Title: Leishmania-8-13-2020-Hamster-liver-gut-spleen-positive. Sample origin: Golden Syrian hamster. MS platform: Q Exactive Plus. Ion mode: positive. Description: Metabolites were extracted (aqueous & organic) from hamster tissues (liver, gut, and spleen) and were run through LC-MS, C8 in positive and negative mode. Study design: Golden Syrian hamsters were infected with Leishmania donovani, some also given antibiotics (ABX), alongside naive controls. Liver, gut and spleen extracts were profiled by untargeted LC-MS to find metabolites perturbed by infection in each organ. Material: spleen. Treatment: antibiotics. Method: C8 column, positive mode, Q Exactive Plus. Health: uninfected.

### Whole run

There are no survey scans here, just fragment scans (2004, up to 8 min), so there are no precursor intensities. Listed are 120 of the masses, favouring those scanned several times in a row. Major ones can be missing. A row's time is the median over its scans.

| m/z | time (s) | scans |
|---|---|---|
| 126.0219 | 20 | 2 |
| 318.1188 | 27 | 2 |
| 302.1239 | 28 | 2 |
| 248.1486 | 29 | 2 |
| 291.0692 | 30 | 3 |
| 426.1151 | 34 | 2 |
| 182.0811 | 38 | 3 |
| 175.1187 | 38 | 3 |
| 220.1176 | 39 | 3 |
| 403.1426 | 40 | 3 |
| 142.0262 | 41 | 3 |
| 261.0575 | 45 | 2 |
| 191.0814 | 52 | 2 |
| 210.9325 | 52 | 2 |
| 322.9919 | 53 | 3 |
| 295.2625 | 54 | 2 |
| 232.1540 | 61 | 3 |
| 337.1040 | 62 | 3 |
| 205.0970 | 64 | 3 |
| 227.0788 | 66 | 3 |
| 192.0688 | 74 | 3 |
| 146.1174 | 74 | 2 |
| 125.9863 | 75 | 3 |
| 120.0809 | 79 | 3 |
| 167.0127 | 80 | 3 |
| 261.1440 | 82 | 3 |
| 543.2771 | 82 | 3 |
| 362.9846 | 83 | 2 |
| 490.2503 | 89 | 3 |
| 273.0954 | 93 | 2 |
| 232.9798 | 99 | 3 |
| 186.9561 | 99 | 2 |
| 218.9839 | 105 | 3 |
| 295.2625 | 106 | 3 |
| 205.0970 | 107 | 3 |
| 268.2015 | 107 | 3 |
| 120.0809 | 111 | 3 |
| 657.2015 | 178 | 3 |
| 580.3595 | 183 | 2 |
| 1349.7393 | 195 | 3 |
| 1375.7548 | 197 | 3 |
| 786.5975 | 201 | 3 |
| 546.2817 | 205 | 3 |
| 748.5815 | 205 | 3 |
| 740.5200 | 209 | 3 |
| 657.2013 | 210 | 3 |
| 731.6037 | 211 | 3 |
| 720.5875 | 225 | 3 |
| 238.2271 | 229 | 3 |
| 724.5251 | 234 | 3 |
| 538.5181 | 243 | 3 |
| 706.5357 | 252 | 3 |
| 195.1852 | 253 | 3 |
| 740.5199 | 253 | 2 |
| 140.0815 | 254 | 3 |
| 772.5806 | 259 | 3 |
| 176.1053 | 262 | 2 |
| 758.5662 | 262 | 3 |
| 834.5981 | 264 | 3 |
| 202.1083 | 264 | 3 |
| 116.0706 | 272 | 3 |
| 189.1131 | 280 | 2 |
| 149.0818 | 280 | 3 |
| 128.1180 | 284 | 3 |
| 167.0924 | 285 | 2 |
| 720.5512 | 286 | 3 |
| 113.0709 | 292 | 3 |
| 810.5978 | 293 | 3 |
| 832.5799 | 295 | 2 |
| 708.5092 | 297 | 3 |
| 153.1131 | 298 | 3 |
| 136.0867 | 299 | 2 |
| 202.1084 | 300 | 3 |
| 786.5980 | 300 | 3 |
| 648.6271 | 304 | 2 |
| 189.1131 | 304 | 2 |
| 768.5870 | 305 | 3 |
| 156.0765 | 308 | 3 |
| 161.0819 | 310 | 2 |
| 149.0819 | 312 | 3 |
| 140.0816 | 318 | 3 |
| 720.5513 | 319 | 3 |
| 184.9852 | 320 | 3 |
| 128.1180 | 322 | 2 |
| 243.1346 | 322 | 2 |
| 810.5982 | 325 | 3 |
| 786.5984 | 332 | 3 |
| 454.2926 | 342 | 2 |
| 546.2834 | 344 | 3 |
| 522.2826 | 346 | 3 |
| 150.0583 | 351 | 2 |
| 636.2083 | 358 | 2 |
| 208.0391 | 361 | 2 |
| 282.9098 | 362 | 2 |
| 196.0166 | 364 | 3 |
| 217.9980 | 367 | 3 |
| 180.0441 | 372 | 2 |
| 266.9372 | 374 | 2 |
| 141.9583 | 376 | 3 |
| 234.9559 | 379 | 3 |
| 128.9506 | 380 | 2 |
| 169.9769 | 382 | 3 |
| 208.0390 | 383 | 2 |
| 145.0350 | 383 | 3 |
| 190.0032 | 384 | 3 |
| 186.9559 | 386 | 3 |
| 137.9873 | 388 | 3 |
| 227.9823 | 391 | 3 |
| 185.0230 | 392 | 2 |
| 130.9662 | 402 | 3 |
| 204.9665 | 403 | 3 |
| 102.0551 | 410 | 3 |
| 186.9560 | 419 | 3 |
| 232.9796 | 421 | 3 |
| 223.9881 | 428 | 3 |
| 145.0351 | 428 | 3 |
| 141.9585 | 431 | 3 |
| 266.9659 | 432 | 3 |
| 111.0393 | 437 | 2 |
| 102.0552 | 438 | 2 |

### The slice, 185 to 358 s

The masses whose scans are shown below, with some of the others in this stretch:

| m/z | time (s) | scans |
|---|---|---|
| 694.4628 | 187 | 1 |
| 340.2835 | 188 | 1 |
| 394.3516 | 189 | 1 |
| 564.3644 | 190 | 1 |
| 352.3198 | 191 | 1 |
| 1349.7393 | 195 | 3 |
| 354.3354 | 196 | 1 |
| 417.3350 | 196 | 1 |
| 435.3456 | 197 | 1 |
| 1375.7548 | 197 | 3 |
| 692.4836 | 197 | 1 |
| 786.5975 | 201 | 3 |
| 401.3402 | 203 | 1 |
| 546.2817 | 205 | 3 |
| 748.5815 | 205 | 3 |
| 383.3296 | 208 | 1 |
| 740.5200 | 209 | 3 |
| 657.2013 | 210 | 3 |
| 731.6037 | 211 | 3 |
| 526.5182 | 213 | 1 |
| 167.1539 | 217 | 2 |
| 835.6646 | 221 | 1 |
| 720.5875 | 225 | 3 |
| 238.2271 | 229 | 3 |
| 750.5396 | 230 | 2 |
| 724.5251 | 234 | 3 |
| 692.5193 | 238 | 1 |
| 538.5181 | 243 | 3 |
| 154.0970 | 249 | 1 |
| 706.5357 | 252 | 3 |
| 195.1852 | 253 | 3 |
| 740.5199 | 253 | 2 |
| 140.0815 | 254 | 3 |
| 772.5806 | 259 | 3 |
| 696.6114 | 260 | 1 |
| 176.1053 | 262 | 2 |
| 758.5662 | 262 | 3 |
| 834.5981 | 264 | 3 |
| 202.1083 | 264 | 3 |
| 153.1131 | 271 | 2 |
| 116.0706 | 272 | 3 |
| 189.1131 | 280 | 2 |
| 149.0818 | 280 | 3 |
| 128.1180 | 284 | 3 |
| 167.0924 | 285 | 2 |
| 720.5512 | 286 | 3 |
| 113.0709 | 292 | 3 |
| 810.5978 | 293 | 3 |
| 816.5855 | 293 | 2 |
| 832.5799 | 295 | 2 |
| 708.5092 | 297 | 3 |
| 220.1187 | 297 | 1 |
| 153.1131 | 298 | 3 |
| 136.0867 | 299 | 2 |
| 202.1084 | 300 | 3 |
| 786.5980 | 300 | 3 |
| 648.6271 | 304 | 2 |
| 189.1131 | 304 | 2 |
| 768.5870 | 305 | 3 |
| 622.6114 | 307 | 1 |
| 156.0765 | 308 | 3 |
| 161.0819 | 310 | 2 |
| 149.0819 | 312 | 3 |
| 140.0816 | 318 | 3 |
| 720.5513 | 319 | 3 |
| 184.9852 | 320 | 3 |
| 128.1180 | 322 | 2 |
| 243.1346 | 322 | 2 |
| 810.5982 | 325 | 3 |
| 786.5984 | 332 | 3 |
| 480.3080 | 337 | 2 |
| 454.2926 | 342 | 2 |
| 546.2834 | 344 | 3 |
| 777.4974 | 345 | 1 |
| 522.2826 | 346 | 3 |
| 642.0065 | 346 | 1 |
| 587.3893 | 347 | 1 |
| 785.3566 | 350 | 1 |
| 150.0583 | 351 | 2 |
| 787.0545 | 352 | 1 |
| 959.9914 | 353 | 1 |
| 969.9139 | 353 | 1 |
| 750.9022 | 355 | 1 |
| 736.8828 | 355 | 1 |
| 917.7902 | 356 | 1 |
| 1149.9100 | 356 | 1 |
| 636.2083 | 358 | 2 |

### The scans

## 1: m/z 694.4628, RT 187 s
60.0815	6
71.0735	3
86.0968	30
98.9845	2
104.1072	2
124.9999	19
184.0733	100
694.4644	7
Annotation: [M]+ of PC 27:1;O2, C35H69NO10P. Estimated probability 0.94.
Peak assignments:
694.4644 = C35H69NO10P+ precursor
184.0733 = C5H15NO4P+
124.9999 = C2H6O4P+
86.0968 = C5H12N+
60.0815 = C3H10N+

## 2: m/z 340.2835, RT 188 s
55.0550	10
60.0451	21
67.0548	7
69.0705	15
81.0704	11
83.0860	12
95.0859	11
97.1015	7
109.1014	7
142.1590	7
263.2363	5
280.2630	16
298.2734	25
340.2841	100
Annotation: Ion C20H38NO3+, likely [M+H]+ of C20H37NO3; structure open. Estimated probability 0.79.
Peak assignments:
340.2841 = C20H38NO3+ precursor
298.2734 = C18H36NO2+ (loss of C2H2O)
280.2630 = C18H34NO+ (loss of C2H4O2)
263.2363 = C18H31O+ (loss of C2H7NO2)
142.1590 = C9H20N+
109.1014 = C8H13+
97.1015 = C7H13+
95.0859 = C7H11+
83.0860 = C6H11+
81.0704 = C6H9+
69.0705 = C5H9+
67.0548 = C5H7+
60.0451 = C2H6NO+
55.0550 = C4H7+

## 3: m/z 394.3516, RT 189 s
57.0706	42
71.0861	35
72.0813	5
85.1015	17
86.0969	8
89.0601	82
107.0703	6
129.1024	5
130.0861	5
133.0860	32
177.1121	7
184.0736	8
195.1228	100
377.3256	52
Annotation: Ion C21H48NO5+, likely [M+NH4]+ of C21H44O5; structure open. Estimated probability 0.97.
Peak assignments:
377.3256 = C21H45O5+ (loss of NH3)
195.1228 = C8H19O5+
107.0703 = C4H11O3+
85.1015 = C6H13+
71.0861 = C5H11+
57.0706 = C4H9+

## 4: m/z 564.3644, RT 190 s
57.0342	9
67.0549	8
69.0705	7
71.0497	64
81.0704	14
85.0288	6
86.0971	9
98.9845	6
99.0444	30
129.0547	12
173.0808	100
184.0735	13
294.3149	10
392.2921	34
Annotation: Ion formula C28H55NO8P+; adduct and structure open. Estimated probability 0.92.
Peak assignments:
392.2921 = C20H43NO4P+
294.3149 = C20H40N+
184.0735 = C5H15NO4P+
173.0808 = C8H13O4+
129.0547 = C6H9O3+
99.0444 = C5H7O2+
98.9845 = H4O4P+
86.0971 = C5H12N+
85.0288 = C4H5O2+
81.0704 = C6H9+
71.0497 = C4H7O+
69.0705 = C5H9+
67.0549 = C5H7+
57.0342 = C3H5O+

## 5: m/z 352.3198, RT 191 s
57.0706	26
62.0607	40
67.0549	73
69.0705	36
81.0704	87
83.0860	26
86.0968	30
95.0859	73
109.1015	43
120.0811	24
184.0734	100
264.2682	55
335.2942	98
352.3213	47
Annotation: Fragments are those of a N-acylethanolamine. Mass fits NAE 20:2, C22H41NO2, as [M+H]+.
Peak assignments:
352.3213 = C22H42NO2+ precursor
335.2942 = C22H39O2+ (loss of NH3)
264.2682 = C18H34N+ (loss of C4H8O2)
120.0811 = C8H10N+
109.1015 = C8H13+
95.0859 = C7H11+
83.0860 = C6H11+
81.0704 = C6H9+
69.0705 = C5H9+
67.0549 = C5H7+
62.0607 = C2H8NO+
57.0706 = C4H9+

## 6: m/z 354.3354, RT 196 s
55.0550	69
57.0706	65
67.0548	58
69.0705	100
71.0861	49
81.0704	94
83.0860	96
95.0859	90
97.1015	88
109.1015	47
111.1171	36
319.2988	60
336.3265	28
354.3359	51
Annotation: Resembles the [M+H]+ spectrum of FA 22:1 amide (m/z 338.3417); the precursor differs by +O. That gives C22H43NO2 ([M+H]+). Most simply an extra oxygen (hydroxylated or oxidized form), position undetermined. Treat the relationship as a lead only.
Peak assignments:
354.3359 = C22H44NO2+ precursor
319.2988 = C22H39O+ (loss of H2O + NH3)
111.1171 = C8H15+
109.1015 = C8H13+
97.1015 = C7H13+
95.0859 = C7H11+
83.0860 = C6H11+
81.0704 = C6H9+
71.0861 = C5H11+
69.0705 = C5H9+
67.0548 = C5H7+
57.0706 = C4H9+
55.0550 = C4H7+

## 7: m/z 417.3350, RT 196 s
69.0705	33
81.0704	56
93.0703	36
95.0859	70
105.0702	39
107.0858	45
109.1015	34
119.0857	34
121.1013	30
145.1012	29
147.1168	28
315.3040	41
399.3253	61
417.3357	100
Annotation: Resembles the [M+H-H2O]+ spectrum of 7alpha-Hydroxycholesterol (CC(C)CCCC(C)C1CCC2C3C(O)C=C4CC(O)CCC4(C)C3CCC12C, m/z 385.3465); the precursor differs by +O2. That gives C27H45O3+. Suggests two more oxygens. Treat the relationship as a lead only.
Peak assignments:
417.3357 = C27H45O3+ precursor
399.3253 = C27H43O2+ (loss of H2O)
147.1168 = C11H15+
145.1012 = C11H13+
121.1013 = C9H13+
119.0857 = C9H11+
109.1015 = C8H13+
107.0858 = C8H11+
105.0702 = C8H9+
95.0859 = C7H11+
93.0703 = C7H9+
81.0704 = C6H9+
69.0705 = C5H9+

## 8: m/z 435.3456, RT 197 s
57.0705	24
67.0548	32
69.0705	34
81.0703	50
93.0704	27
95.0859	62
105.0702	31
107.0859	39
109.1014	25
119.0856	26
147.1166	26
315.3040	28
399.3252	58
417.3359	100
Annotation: Precursor loses H2O to 417.3359, 2 H2O to 399.3252. Fragments with one fitting formula: 147.1166 C11H15+, 119.0856 C9H11+, 109.1014 C8H13+, 107.0859 C8H11+, 105.0702 C8H9+, 95.0859 C7H11+, 93.0704 C7H9+, 81.0703 C6H9+, 69.0705 C5H9+, 67.0548 C5H7+, 57.0705 C4H9+.

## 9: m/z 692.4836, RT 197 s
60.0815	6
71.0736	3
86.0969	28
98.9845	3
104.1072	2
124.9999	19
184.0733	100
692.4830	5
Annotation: Ion formula C36H71NO9P+; adduct and structure open. Estimated probability 0.97.
Peak assignments:
692.4830 = C36H71NO9P+ precursor
184.0733 = C5H15NO4P+
124.9999 = C2H6O4P+
86.0969 = C5H12N+
60.0815 = C3H10N+

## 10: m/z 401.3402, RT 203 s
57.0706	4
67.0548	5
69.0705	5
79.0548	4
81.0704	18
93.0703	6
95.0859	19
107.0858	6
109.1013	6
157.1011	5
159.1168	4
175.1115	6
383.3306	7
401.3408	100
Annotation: Tentatively 7-Oxocholesterol, CC(C)CCCC(C)C1CCC2C3C(=O)C=C4CC(O)CCC4(C)C3CCC12C or a related isomer (C27H44O2, [M+H]+). Estimated probability 0.61.
Peak assignments:
401.3408 = C27H45O2+ precursor
383.3306 = C27H43O+ (loss of H2O)
175.1115 = C12H15O+
159.1168 = C12H15+
157.1011 = C12H13+
109.1013 = C8H13+
107.0858 = C8H11+
95.0859 = C7H11+
93.0703 = C7H9+
81.0704 = C6H9+
79.0548 = C6H7+
69.0705 = C5H9+
67.0548 = C5H7+
57.0706 = C4H9+

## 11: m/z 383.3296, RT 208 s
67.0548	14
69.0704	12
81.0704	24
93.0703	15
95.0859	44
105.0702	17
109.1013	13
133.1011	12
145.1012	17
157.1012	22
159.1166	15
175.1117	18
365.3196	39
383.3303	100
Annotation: Comes out with scan 10, and the two masses fit one molecule, C27H44O2, as [M+H]+ there and [M+H-H2O]+ here. So this ion is probably C27H43O+.
Peak assignments:
383.3303 = C27H43O+ precursor
365.3196 = C27H41+ (loss of H2O)
175.1117 = C12H15O+
159.1166 = C12H15+
157.1012 = C12H13+
145.1012 = C11H13+
133.1011 = C10H13+
109.1013 = C8H13+
105.0702 = C8H9+
95.0859 = C7H11+
93.0703 = C7H9+
81.0704 = C6H9+
69.0704 = C5H9+
67.0548 = C5H7+

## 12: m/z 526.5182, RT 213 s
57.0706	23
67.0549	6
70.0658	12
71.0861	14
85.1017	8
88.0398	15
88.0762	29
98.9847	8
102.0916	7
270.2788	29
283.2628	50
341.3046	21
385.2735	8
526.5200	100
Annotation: Ion formula C33H68NO3+; adduct and structure open. Estimated probability 0.98.
Peak assignments:
526.5200 = C33H68NO3+ precursor
341.3046 = C21H41O3+
283.2628 = C18H35O2+
270.2788 = C17H36NO+
85.1017 = C6H13+
71.0861 = C5H11+
67.0549 = C5H7+
57.0706 = C4H9+

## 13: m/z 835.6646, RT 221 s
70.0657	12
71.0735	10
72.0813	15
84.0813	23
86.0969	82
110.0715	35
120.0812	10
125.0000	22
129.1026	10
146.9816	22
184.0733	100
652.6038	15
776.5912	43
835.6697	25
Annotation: Ion formula C47H93N2NaO6P+; adduct and structure open. Estimated probability 0.92.
Peak assignments:
835.6697 = C47H93N2NaO6P+ precursor
776.5912 = C44H84NNaO6P+ (loss of C3H9N)
146.9816 = C2H5NaO4P+
129.1026 = C6H13N2O+
120.0812 = C8H10N+
86.0969 = C5H12N+
84.0813 = C5H10N+
72.0813 = C4H10N+
70.0657 = C4H8N+

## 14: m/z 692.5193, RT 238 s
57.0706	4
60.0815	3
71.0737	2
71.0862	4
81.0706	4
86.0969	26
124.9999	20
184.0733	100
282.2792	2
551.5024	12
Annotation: Ion formula C37H75NO8P+; adduct and structure open. Estimated probability 1.00. Class: Glycerophospholipids.
Peak assignments:
551.5024 = C35H67O4+
184.0733 = C5H15NO4P+
124.9999 = C2H6O4P+
86.0969 = C5H12N+
71.0862 = C5H11+

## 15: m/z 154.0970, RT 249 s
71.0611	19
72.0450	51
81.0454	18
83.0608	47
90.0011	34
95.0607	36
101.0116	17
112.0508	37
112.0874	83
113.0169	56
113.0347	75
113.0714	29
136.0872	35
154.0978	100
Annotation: Ion formula C7H12N3O+; adduct and structure open. Estimated probability 1.00.
Peak assignments:
154.0978 = C7H12N3O+ precursor
136.0872 = C7H10N3+ (loss of H2O)
113.0714 = C5H9N2O+ (loss of C2H3N)
112.0874 = C5H10N3+ (loss of C2H2O)
112.0508 = C4H6N3O+ (loss of C3H6)
95.0607 = C5H7N2+ (loss of C2H5NO)
83.0608 = C4H7N2+ (loss of C3H5NO)
81.0454 = C4H5N2+ (loss of C3H7NO)
72.0450 = C3H6NO+ (loss of C4H6N2)
71.0611 = C3H7N2+ (loss of C4H5NO)

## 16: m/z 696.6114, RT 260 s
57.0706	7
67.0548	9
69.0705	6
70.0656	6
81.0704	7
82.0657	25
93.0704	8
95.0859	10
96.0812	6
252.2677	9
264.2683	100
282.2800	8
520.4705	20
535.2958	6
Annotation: Formula candidates: C42H82NO6+ 0.74. If C42H82NO6+: fragment formulas: 282.2800 C18H36NO+, 264.2683 C18H34N+, 95.0859 C7H11+, 93.0704 C7H9+, 81.0704 C6H9+, 69.0705 C5H9+, 67.0548 C5H7+, 57.0706 C4H9+.

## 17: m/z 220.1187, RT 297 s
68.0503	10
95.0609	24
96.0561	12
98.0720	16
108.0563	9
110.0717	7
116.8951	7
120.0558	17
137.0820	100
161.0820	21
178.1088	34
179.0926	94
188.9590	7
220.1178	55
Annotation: Formula candidates: C10H14N5O+ 0.88. If C10H14N5O+: fragments: 179.0926 C8H11N4O+, 178.1088 C8H12N5+, 161.0820 C8H9N4+, 137.0820 C6H9N4+, 120.0558 C6H6N3+, 110.0717 C5H8N3+, 108.0563 C5H6N3+, 98.0720 C4H8N3+, 96.0561 C4H6N3+, 95.0609 C5H7N2+, 68.0503 C4H6N+. Precursor loses C2H2O to 178.1088.

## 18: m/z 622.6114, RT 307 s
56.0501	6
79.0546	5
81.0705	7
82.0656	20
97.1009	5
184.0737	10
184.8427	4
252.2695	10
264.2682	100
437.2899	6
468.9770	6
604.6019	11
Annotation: Ion C40H80NO3+, likely [M+H]+ of C40H79NO3; structure open. Estimated probability 0.94. Class: Sphingolipids.
Peak assignments:
604.6019 = C40H78NO2+ (loss of H2O)
264.2682 = C18H34N+
252.2695 = C17H34N+
97.1009 = C7H13+
82.0656 = C5H8N+
81.0705 = C6H9+
79.0546 = C6H7+
56.0501 = C3H6N+

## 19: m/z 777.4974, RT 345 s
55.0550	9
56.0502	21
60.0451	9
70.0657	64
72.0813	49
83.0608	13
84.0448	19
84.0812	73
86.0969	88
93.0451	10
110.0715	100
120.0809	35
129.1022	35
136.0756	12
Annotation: Fragments with one fitting formula: 120.0809 C8H10N+, 110.0715 C5H8N3+, 93.0451 C5H5N2+, 86.0969 C5H12N+, 84.0812 C5H10N+, 84.0448 C4H6NO+, 83.0608 C4H7N2+, 72.0813 C4H10N+, 70.0657 C4H8N+, 60.0451 C2H6NO+, 56.0502 C3H6N+, 55.0550 C4H7+. Commonly read as 120.0809 (phenylalanine immonium), 110.0715 (histidine immonium), 84.0812 (lysine or pipecolate immonium), though other structures fit.

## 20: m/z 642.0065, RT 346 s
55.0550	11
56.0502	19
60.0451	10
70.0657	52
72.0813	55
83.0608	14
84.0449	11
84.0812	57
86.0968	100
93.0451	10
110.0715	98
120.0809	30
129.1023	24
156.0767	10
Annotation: Fragments with one fitting formula: 156.0767 C6H10N3O2+, 120.0809 C8H10N+, 110.0715 C5H8N3+, 93.0451 C5H5N2+, 86.0968 C5H12N+, 84.0812 C5H10N+, 84.0449 C4H6NO+, 83.0608 C4H7N2+, 72.0813 C4H10N+, 70.0657 C4H8N+, 60.0451 C2H6NO+, 56.0502 C3H6N+, 55.0550 C4H7+. Commonly read as 120.0809 (phenylalanine immonium), 110.0715 (histidine immonium), 84.0812 (lysine or pipecolate immonium), though other structures fit.

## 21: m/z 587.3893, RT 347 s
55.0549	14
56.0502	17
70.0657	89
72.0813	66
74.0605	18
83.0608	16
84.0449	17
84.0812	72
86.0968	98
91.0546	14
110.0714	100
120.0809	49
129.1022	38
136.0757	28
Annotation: Fragments with one fitting formula: 120.0809 C8H10N+, 110.0714 C5H8N3+, 91.0546 C7H7+, 86.0968 C5H12N+, 84.0812 C5H10N+, 84.0449 C4H6NO+, 83.0608 C4H7N2+, 74.0605 C3H8NO+, 72.0813 C4H10N+, 70.0657 C4H8N+, 56.0502 C3H6N+, 55.0549 C4H7+. Commonly read as 120.0809 (phenylalanine immonium), 110.0714 (histidine immonium), 86.0968 (leucine or isoleucine immonium), though other structures fit.

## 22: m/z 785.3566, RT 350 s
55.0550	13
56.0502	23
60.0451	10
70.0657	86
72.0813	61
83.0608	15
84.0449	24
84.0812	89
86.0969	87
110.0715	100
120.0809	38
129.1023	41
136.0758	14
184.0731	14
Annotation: Fragments with one fitting formula: 120.0809 C8H10N+, 110.0715 C5H8N3+, 86.0969 C5H12N+, 84.0812 C5H10N+, 84.0449 C4H6NO+, 83.0608 C4H7N2+, 72.0813 C4H10N+, 70.0657 C4H8N+, 60.0451 C2H6NO+, 56.0502 C3H6N+, 55.0550 C4H7+. Commonly read as 120.0809 (phenylalanine immonium), 110.0715 (histidine immonium), 84.0812 (lysine or pipecolate immonium), though other structures fit.

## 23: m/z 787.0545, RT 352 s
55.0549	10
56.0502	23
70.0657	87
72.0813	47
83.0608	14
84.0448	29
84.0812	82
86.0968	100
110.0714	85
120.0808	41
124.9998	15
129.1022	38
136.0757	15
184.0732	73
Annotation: Fragments with one fitting formula: 120.0808 C8H10N+, 110.0714 C5H8N3+, 86.0968 C5H12N+, 84.0812 C5H10N+, 84.0448 C4H6NO+, 83.0608 C4H7N2+, 72.0813 C4H10N+, 70.0657 C4H8N+, 56.0502 C3H6N+, 55.0549 C4H7+. Commonly read as 120.0808 (phenylalanine immonium), 110.0714 (histidine immonium), 84.0812 (lysine or pipecolate immonium), though other structures fit.

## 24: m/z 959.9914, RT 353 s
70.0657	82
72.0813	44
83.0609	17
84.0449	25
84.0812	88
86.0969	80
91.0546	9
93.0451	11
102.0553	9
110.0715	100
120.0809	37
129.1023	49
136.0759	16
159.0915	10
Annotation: Fragments with one fitting formula: 159.0915 C10H11N2+, 120.0809 C8H10N+, 110.0715 C5H8N3+, 102.0553 C4H8NO2+, 93.0451 C5H5N2+, 91.0546 C7H7+, 86.0969 C5H12N+, 84.0812 C5H10N+, 84.0449 C4H6NO+, 83.0609 C4H7N2+, 72.0813 C4H10N+, 70.0657 C4H8N+. Commonly read as 120.0809 (phenylalanine immonium), 110.0715 (histidine immonium), 86.0969 (leucine or isoleucine immonium), though other structures fit.

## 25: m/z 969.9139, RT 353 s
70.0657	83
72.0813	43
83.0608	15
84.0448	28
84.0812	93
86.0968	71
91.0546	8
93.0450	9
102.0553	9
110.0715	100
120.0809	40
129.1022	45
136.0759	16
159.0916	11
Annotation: Fragments with one fitting formula: 159.0916 C10H11N2+, 120.0809 C8H10N+, 110.0715 C5H8N3+, 102.0553 C4H8NO2+, 93.0450 C5H5N2+, 91.0546 C7H7+, 86.0968 C5H12N+, 84.0812 C5H10N+, 84.0448 C4H6NO+, 83.0608 C4H7N2+, 72.0813 C4H10N+, 70.0657 C4H8N+. Commonly read as 120.0809 (phenylalanine immonium), 110.0715 (histidine immonium), 84.0812 (lysine or pipecolate immonium), though other structures fit.

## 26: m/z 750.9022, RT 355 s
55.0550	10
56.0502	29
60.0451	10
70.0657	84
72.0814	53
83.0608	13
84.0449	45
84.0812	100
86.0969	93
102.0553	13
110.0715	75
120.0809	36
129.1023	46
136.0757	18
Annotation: Fragments with one fitting formula: 120.0809 C8H10N+, 110.0715 C5H8N3+, 102.0553 C4H8NO2+, 86.0969 C5H12N+, 84.0812 C5H10N+, 84.0449 C4H6NO+, 83.0608 C4H7N2+, 72.0814 C4H10N+, 70.0657 C4H8N+, 60.0451 C2H6NO+, 56.0502 C3H6N+, 55.0550 C4H7+. Commonly read as 120.0809 (phenylalanine immonium), 110.0715 (histidine immonium), 84.0812 (lysine or pipecolate immonium), though other structures fit.

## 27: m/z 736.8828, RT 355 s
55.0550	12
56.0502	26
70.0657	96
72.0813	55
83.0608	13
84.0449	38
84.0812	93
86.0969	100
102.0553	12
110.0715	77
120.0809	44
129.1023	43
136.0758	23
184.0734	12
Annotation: Fragments with one fitting formula: 120.0809 C8H10N+, 110.0715 C5H8N3+, 102.0553 C4H8NO2+, 86.0969 C5H12N+, 84.0812 C5H10N+, 84.0449 C4H6NO+, 83.0608 C4H7N2+, 72.0813 C4H10N+, 70.0657 C4H8N+, 56.0502 C3H6N+, 55.0550 C4H7+. Commonly read as 120.0809 (phenylalanine immonium), 110.0715 (histidine immonium), 84.0812 (lysine or pipecolate immonium), though other structures fit.

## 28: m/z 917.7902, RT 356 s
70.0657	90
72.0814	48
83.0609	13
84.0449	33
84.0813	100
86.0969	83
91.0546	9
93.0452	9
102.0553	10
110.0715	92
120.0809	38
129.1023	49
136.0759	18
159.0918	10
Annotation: Fragments with one fitting formula: 159.0918 C10H11N2+, 120.0809 C8H10N+, 110.0715 C5H8N3+, 102.0553 C4H8NO2+, 93.0452 C5H5N2+, 91.0546 C7H7+, 86.0969 C5H12N+, 84.0813 C5H10N+, 84.0449 C4H6NO+, 83.0609 C4H7N2+, 72.0814 C4H10N+, 70.0657 C4H8N+. Commonly read as 120.0809 (phenylalanine immonium), 110.0715 (histidine immonium), 84.0813 (lysine or pipecolate immonium), though other structures fit.

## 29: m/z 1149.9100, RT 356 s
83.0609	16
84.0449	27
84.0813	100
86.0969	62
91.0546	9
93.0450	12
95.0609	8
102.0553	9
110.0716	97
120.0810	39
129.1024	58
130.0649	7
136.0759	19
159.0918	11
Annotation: Fragments with one fitting formula: 159.0918 C10H11N2+, 130.0649 C9H8N+, 120.0810 C8H10N+, 102.0553 C4H8NO2+, 95.0609 C5H7N2+, 93.0450 C5H5N2+, 91.0546 C7H7+, 86.0969 C5H12N+, 84.0813 C5H10N+, 84.0449 C4H6NO+, 83.0609 C4H7N2+. Commonly read as 120.0810 (phenylalanine immonium), 84.0813 (lysine or pipecolate immonium), 84.0449 (glutamate or glutamine fragment), though other structures fit.

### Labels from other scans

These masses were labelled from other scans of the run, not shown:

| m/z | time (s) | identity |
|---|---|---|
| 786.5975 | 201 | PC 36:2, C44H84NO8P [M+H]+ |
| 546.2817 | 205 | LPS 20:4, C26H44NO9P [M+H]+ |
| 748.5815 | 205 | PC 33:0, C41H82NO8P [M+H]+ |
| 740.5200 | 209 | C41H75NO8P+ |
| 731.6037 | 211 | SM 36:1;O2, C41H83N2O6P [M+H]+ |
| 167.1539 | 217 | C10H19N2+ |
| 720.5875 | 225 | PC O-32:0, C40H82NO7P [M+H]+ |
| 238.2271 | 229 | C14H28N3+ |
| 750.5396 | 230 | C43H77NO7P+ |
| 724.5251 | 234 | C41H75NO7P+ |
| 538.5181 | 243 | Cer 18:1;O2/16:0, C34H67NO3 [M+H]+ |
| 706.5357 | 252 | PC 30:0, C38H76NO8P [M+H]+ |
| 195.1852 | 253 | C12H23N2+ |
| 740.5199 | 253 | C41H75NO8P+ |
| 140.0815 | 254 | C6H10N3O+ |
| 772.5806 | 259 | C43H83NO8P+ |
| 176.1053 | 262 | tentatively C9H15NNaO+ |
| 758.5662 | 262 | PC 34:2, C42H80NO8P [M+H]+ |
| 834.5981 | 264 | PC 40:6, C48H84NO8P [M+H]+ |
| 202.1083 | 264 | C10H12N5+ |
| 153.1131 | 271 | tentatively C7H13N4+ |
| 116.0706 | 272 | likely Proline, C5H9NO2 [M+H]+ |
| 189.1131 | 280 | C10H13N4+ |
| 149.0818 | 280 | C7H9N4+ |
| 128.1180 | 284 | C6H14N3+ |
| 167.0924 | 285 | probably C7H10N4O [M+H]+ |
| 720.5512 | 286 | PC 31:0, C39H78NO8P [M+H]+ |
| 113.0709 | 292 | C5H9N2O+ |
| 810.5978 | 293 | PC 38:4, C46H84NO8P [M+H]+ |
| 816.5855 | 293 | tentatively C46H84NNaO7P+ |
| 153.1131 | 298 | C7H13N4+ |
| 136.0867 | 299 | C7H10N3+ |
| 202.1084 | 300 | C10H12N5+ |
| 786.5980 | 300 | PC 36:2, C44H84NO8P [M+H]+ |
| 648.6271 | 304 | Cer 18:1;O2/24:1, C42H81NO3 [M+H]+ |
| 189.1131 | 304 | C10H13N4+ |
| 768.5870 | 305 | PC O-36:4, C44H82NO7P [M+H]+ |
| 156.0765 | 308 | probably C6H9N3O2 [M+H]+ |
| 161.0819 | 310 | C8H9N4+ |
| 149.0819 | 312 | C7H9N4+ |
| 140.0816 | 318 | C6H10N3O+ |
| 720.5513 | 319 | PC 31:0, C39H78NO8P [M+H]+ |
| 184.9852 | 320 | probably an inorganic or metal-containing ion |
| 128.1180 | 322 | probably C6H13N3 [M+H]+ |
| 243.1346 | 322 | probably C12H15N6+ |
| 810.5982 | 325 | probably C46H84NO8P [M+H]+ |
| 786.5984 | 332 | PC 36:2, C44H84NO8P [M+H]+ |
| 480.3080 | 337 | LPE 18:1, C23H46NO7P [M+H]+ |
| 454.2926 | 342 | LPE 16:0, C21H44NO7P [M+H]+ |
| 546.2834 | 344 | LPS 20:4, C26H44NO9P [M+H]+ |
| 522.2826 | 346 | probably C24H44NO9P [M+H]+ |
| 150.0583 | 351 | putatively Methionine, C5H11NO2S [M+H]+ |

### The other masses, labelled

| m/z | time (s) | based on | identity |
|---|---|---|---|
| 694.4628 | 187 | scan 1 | PC 27:1;O2, C35H69NO10P [M]+ |
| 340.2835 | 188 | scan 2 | probably C20H37NO3 [M+H]+ |
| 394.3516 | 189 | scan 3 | probably C21H44O5 [M+NH4]+ |
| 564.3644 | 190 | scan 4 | C28H55NO8P+ |
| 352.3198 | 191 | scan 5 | NAE 20:2, C22H41NO2 [M+H]+ |
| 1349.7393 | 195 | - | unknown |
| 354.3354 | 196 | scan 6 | probably C22H43NO2 [M+H]+ |
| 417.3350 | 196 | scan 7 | C27H45O3+ |
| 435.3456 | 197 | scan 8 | unknown |
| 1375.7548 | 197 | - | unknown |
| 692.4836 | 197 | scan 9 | C36H71NO9P+ |
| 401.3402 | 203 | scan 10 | tentatively 7-Oxocholesterol or an isomer, C27H44O2 [M+H]+ |
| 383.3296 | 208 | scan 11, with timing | probably [M+H-H2O]+ of the molecule that gives 401.3402 (tentatively 7-Oxocholesterol or an isomer) |
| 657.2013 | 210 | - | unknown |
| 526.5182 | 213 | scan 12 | C33H68NO3+ |
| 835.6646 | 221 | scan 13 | C47H93N2NaO6P+ |
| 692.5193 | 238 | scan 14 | C37H75NO8P+ |
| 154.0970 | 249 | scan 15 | C7H12N3O+ |
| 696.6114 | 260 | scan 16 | unknown |
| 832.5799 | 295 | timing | probably [M+Na]+ of the molecule that gives 810.5978 (PC 38:4) |
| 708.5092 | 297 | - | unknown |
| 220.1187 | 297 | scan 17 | unknown |
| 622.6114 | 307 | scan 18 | probably C40H79NO3 [M+H]+ |
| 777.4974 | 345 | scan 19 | unknown |
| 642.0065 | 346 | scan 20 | unknown |
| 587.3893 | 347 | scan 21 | unknown |
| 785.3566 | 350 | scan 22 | unknown |
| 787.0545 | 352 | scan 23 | unknown |
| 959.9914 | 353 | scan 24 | unknown |
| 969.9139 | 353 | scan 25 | unknown |
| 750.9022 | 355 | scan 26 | unknown |
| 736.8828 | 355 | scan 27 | unknown |
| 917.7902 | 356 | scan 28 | unknown |
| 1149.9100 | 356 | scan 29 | unknown |
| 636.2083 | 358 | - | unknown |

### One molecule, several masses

- At 203 s, 2 masses probably come from one molecule, tentatively 7-Oxocholesterol or an isomer (C27H44O2): 401.3402 [M+H]+ and 383.3296 [M+H-H2O]+.
- At 293 s, 2 masses probably come from one molecule, PC 38:4 (C46H84NO8P): 810.5978 [M+H]+ and 832.5799 [M+Na]+.